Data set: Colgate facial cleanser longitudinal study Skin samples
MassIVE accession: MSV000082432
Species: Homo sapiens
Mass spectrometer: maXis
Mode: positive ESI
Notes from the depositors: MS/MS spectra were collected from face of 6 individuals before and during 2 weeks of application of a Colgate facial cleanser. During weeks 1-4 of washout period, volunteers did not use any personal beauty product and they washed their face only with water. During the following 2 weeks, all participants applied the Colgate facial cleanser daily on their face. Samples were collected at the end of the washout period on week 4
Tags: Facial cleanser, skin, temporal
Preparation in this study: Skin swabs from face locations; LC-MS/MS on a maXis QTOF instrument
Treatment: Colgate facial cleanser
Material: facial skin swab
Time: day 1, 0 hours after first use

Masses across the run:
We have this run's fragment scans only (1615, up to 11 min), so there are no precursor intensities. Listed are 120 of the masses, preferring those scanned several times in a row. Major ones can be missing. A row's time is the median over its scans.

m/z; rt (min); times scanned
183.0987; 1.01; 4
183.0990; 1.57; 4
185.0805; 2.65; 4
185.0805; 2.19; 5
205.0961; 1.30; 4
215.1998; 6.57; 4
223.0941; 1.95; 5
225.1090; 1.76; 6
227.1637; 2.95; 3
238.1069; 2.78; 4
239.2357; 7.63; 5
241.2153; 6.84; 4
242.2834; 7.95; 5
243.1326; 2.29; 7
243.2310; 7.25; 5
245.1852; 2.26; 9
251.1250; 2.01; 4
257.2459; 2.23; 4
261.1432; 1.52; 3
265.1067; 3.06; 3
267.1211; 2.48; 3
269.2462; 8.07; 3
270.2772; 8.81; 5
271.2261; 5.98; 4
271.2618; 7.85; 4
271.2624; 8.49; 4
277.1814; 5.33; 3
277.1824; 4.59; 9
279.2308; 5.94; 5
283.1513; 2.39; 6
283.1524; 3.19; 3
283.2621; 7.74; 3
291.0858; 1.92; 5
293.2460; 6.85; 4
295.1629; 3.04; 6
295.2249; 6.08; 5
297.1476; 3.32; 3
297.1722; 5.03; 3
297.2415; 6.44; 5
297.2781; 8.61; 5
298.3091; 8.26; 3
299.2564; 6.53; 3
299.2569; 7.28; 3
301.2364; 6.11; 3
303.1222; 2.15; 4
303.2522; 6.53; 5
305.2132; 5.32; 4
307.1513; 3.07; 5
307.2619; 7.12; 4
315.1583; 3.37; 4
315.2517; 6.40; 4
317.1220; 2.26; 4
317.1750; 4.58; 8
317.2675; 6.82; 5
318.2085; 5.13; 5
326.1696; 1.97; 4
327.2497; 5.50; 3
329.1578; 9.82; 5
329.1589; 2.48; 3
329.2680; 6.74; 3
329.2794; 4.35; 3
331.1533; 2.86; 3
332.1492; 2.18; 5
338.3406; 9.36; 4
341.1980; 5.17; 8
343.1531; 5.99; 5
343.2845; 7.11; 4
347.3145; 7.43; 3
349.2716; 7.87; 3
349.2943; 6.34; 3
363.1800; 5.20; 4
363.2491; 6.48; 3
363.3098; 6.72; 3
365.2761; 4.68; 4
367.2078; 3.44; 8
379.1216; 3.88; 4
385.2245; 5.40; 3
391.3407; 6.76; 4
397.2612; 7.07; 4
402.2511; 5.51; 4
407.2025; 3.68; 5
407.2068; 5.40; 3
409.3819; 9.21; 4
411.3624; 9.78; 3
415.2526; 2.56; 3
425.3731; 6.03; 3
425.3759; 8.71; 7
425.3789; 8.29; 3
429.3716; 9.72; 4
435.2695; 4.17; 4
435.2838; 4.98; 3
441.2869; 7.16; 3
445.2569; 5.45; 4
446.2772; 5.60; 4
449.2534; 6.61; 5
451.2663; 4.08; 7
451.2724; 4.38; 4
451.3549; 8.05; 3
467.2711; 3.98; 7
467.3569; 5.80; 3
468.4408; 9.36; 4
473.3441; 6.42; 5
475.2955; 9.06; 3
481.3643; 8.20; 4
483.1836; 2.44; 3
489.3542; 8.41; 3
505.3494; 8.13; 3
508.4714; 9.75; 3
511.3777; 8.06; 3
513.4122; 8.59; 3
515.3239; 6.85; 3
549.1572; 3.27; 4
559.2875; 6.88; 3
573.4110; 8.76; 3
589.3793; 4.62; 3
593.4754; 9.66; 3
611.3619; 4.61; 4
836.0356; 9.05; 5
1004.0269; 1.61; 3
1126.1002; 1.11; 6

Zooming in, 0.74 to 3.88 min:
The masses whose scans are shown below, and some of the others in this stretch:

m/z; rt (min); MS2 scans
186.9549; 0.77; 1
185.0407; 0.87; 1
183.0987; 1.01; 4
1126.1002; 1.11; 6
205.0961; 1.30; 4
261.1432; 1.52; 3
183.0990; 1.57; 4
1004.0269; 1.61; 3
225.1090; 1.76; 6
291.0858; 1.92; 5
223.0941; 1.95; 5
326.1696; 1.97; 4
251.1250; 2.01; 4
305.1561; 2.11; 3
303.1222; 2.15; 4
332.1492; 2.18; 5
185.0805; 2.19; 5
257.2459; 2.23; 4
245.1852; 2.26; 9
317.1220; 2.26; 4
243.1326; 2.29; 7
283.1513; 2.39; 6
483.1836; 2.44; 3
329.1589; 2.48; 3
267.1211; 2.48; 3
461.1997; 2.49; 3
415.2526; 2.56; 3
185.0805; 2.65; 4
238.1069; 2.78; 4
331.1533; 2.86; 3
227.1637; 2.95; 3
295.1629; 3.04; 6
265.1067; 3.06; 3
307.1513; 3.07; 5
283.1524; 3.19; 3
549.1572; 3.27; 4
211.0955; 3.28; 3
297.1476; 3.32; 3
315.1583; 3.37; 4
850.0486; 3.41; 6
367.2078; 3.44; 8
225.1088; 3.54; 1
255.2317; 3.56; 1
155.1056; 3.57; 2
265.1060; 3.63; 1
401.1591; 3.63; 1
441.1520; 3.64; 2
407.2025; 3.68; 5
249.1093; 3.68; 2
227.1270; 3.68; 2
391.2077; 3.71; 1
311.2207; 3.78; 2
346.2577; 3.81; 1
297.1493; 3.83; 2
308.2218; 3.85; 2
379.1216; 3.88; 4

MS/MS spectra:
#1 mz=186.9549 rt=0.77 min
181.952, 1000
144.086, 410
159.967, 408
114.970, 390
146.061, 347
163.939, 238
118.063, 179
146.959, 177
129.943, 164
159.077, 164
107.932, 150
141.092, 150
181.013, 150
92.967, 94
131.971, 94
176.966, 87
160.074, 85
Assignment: Reads as inorganic or metal-containing ion. A better scan would help confirm this.

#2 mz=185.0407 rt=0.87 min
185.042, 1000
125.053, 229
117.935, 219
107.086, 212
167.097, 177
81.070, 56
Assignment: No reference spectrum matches. No confident formula.

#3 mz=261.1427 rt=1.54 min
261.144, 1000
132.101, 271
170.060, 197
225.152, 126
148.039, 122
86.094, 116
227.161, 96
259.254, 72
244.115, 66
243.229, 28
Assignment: Tentatively gamma-Glutamylleucine, CC(C)CC(NC(=O)CCC(N)C(=O)O)C(=O)O or a related isomer (C11H20N2O5, [M+H]+).

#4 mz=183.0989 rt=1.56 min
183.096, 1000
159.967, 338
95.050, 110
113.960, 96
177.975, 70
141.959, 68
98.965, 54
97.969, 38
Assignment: Reads as inorganic or metal-containing ion.

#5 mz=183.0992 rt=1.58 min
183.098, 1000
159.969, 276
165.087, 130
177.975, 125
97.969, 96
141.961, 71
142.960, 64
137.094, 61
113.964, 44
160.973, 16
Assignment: Reads as inorganic or metal-containing ion. A better scan would help confirm this.

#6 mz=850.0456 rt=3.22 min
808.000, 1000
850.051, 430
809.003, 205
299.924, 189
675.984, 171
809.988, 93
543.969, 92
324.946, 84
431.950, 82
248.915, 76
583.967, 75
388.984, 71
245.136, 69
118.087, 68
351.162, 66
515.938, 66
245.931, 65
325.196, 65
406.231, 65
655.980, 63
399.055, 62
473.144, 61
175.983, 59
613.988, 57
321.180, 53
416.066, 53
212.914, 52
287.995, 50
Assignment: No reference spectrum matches. No confident formula. Losses from the precursor: C3H6 to 808.000. Low-mass fragments fit 118.087 C5H12NO2+.

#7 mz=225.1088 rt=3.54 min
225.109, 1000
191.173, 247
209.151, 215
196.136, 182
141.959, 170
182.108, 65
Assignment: Tentative composition C10H18NaO4+. A better scan would help confirm this.

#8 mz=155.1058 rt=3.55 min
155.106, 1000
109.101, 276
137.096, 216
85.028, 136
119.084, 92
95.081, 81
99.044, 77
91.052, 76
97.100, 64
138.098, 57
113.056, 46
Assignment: C9H15O2+; most likely C9H14O2 as [M+H]+. No structure assigned.
Chance of each structure for C9H14O2 [M+H]+:
4-methyl-2-propan-2-yl-2,3-dihydropyran-6-one, CC1=CC(=O)OC(C(C)C)C1 38%
2-nonen-4-olide, CCCCCC1C=CC(=O)O1 16%
2-butan-2-yl-2,3-dihydropyran-6-one, CCC(C)C1CC=CC(=O)O1 4%
2-butyl-3-methyl-2H-furan-5-one, CCCCC1OC(=O)C=C1C 3%
2-(3-methylcyclohexen-1-yl)acetic acid, CC1C=C(CC(=O)O)CCC1 3%
none of these 36%
Peak formulas, by exact mass:
85.028: C4H5O2+ (loss of C5H10)
97.100: C7H13+ (loss of C2H2O2)
99.044: C5H7O2+ (loss of C4H8)
109.101: C8H13+ (loss of CH2O2)
119.084: C9H11+ (loss of 2 H2O)
137.096: C9H13O+ (loss of H2O)
155.106: C9H15O2+ precursor

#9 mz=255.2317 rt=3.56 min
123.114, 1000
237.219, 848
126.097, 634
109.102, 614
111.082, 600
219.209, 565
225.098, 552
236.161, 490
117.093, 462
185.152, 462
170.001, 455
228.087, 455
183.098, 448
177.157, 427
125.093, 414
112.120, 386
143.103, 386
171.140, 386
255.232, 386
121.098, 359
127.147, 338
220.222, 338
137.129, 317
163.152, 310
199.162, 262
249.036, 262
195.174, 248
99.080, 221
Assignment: Ion formula C16H31O2+; adduct and structure open. Much of the strong signal is not assigned to this ion.

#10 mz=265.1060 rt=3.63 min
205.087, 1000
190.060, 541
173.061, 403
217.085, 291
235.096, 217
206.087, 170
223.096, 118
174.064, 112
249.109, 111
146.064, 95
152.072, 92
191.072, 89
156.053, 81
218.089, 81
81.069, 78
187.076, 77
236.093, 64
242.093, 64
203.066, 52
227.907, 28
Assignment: Ion formula C14H17O5+; adduct and structure open. A better scan would help confirm this.
Chance of each structure for C14H16O5 [M+H]+:
COC(=O)C1=C(O)CCc2c1ccc(OC)c2OC 12%
2-(3,4-dimethoxyphenyl)-4-methoxy-2,3-dihydropyran-6-one, COC1=CC(=O)OC(c2ccc(OC)c(OC)c2)C1 3%
none of these 85%
Peak formulas, by exact mass:
81.069: C6H9+
187.076: C12H11O2+ (loss of C2H6O3)
205.087: C12H13O3+ (loss of C2H4O2)
217.085: C13H13O3+ (loss of CH4O2)
223.096: C12H15O4+ (loss of C2H2O)
235.096: C13H15O4+ (loss of CH2O)

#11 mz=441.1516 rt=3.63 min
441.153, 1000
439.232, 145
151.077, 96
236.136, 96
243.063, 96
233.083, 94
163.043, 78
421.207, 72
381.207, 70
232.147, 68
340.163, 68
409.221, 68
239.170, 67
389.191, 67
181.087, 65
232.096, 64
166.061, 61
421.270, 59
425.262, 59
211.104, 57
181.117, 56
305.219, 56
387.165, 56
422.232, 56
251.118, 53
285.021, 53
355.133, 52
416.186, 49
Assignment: Tentative composition C22H26NaO8+. A better scan would help confirm this.

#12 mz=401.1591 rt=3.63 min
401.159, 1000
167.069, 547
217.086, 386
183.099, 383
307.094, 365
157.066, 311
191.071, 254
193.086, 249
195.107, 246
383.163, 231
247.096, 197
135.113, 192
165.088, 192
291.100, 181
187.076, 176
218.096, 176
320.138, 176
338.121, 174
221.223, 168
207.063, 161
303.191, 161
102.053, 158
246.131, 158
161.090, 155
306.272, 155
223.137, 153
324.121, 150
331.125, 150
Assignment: Tentative composition C22H25O7+.

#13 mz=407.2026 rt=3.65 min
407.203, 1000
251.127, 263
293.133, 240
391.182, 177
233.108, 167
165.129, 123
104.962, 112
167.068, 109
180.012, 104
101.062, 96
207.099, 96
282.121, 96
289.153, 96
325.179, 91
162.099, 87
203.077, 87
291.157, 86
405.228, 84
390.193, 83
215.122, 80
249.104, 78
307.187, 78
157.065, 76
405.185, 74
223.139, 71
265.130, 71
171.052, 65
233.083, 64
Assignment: Tentative composition C22H31O7+. A better scan would help confirm this.

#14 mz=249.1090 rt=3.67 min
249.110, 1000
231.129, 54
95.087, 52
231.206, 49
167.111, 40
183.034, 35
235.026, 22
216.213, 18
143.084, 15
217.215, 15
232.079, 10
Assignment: Ion formula C12H18NaO4+; adduct and structure open. A better scan would help confirm this.

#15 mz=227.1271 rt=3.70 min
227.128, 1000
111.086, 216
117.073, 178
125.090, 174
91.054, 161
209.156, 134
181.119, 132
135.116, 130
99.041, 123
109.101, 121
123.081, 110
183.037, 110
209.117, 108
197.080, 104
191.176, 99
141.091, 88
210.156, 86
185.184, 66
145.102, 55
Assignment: Tentative composition C12H19O4+.

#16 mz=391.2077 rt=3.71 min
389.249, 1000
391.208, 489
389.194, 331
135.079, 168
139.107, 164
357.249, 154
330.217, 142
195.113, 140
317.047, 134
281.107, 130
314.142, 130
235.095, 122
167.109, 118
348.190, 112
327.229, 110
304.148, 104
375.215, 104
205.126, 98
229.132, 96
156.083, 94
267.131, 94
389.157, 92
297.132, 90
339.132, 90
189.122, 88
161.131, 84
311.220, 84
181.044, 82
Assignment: Tentative composition C20H32NaO6+. A better scan would help confirm this.

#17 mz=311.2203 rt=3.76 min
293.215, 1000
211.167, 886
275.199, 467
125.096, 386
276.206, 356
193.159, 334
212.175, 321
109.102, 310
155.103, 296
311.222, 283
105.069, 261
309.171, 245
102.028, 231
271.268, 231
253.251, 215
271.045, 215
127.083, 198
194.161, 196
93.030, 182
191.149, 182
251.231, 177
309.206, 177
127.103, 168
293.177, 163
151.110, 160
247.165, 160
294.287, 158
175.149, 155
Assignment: C18H31O4+; most likely C18H30O4 as [M+H]+. No structure assigned. Much of the strong signal is not assigned to this ion.

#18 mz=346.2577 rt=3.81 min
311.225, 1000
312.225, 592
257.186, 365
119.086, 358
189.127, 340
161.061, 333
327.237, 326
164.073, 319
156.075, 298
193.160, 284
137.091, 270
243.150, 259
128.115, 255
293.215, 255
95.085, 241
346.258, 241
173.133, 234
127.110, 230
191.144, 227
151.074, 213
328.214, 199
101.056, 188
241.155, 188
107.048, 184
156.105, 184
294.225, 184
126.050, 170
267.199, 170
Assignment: Ion formula C18H36NO5+; adduct and structure open. A better scan would help confirm this. Much of the strong signal is not assigned to this ion.

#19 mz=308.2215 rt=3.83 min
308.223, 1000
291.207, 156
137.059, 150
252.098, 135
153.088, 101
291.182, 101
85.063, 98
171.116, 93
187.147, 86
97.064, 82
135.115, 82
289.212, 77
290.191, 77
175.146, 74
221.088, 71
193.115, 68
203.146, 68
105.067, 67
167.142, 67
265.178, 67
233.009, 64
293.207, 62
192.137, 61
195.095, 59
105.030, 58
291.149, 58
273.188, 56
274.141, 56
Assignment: Tentative composition C18H30NO3+.

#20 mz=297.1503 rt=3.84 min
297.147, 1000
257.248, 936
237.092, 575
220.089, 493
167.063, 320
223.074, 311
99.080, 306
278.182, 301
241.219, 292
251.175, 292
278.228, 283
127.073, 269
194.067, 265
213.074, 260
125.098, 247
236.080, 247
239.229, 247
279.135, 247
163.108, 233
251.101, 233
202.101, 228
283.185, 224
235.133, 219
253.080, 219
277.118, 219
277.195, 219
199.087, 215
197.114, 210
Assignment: Ion formula C19H21O3+; adduct and structure open. A better scan would help confirm this. Much of the strong signal is not assigned to this ion.

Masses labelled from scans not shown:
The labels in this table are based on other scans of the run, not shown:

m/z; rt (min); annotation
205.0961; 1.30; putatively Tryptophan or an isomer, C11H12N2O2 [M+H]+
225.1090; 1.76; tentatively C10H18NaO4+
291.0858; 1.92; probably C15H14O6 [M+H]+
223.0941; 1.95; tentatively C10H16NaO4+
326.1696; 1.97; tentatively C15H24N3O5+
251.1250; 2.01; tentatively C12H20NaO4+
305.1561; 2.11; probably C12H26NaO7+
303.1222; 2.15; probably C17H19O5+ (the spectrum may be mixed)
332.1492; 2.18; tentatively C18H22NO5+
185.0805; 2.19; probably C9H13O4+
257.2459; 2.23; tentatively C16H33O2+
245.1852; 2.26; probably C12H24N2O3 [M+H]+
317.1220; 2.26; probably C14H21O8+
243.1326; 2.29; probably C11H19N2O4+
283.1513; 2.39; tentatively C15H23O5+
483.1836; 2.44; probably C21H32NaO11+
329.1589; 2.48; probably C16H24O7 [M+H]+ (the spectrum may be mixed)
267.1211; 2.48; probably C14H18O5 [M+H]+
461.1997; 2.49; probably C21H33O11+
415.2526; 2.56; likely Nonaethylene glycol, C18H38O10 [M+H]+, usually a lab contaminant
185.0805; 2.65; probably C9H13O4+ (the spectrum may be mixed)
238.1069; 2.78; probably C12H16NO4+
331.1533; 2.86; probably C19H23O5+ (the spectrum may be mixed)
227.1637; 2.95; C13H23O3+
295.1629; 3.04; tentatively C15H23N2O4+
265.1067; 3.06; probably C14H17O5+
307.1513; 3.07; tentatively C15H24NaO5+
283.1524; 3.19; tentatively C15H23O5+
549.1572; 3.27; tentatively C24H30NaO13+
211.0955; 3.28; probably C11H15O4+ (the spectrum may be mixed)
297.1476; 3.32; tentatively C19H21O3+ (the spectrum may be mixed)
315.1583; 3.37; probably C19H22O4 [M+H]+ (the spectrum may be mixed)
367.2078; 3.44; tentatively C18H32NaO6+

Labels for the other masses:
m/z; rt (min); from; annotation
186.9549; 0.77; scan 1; probably an inorganic or metal-containing ion
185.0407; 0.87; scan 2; unlabelled
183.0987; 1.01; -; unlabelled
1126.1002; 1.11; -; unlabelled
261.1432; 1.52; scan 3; tentatively gamma-Glutamylleucine or an isomer, C11H20N2O5 [M+H]+
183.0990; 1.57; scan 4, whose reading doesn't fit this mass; unlabelled
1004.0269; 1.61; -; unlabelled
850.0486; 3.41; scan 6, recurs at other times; unlabelled (perhaps background, or a peak's tail)
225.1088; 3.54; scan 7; tentatively C10H18NaO4+
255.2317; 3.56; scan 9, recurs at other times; probably C16H31O2+ (the spectrum may be mixed) (perhaps background, or a peak's tail)
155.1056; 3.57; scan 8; probably C9H14O2 [M+H]+
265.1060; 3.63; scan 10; probably C14H17O5+
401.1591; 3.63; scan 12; tentatively C22H25O7+
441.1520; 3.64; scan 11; tentatively C22H26NaO8+
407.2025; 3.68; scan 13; tentatively C22H31O7+
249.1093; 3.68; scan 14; probably C12H18NaO4+
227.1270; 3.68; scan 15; tentatively C12H19O4+
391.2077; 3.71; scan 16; tentatively C20H32NaO6+
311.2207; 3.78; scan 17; probably C18H30O4 [M+H]+ (the spectrum may be mixed)
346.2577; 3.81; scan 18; probably C18H36NO5+ (the spectrum may be mixed)
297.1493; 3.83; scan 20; probably C19H21O3+ (the spectrum may be mixed)
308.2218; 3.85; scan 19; tentatively C18H30NO3+
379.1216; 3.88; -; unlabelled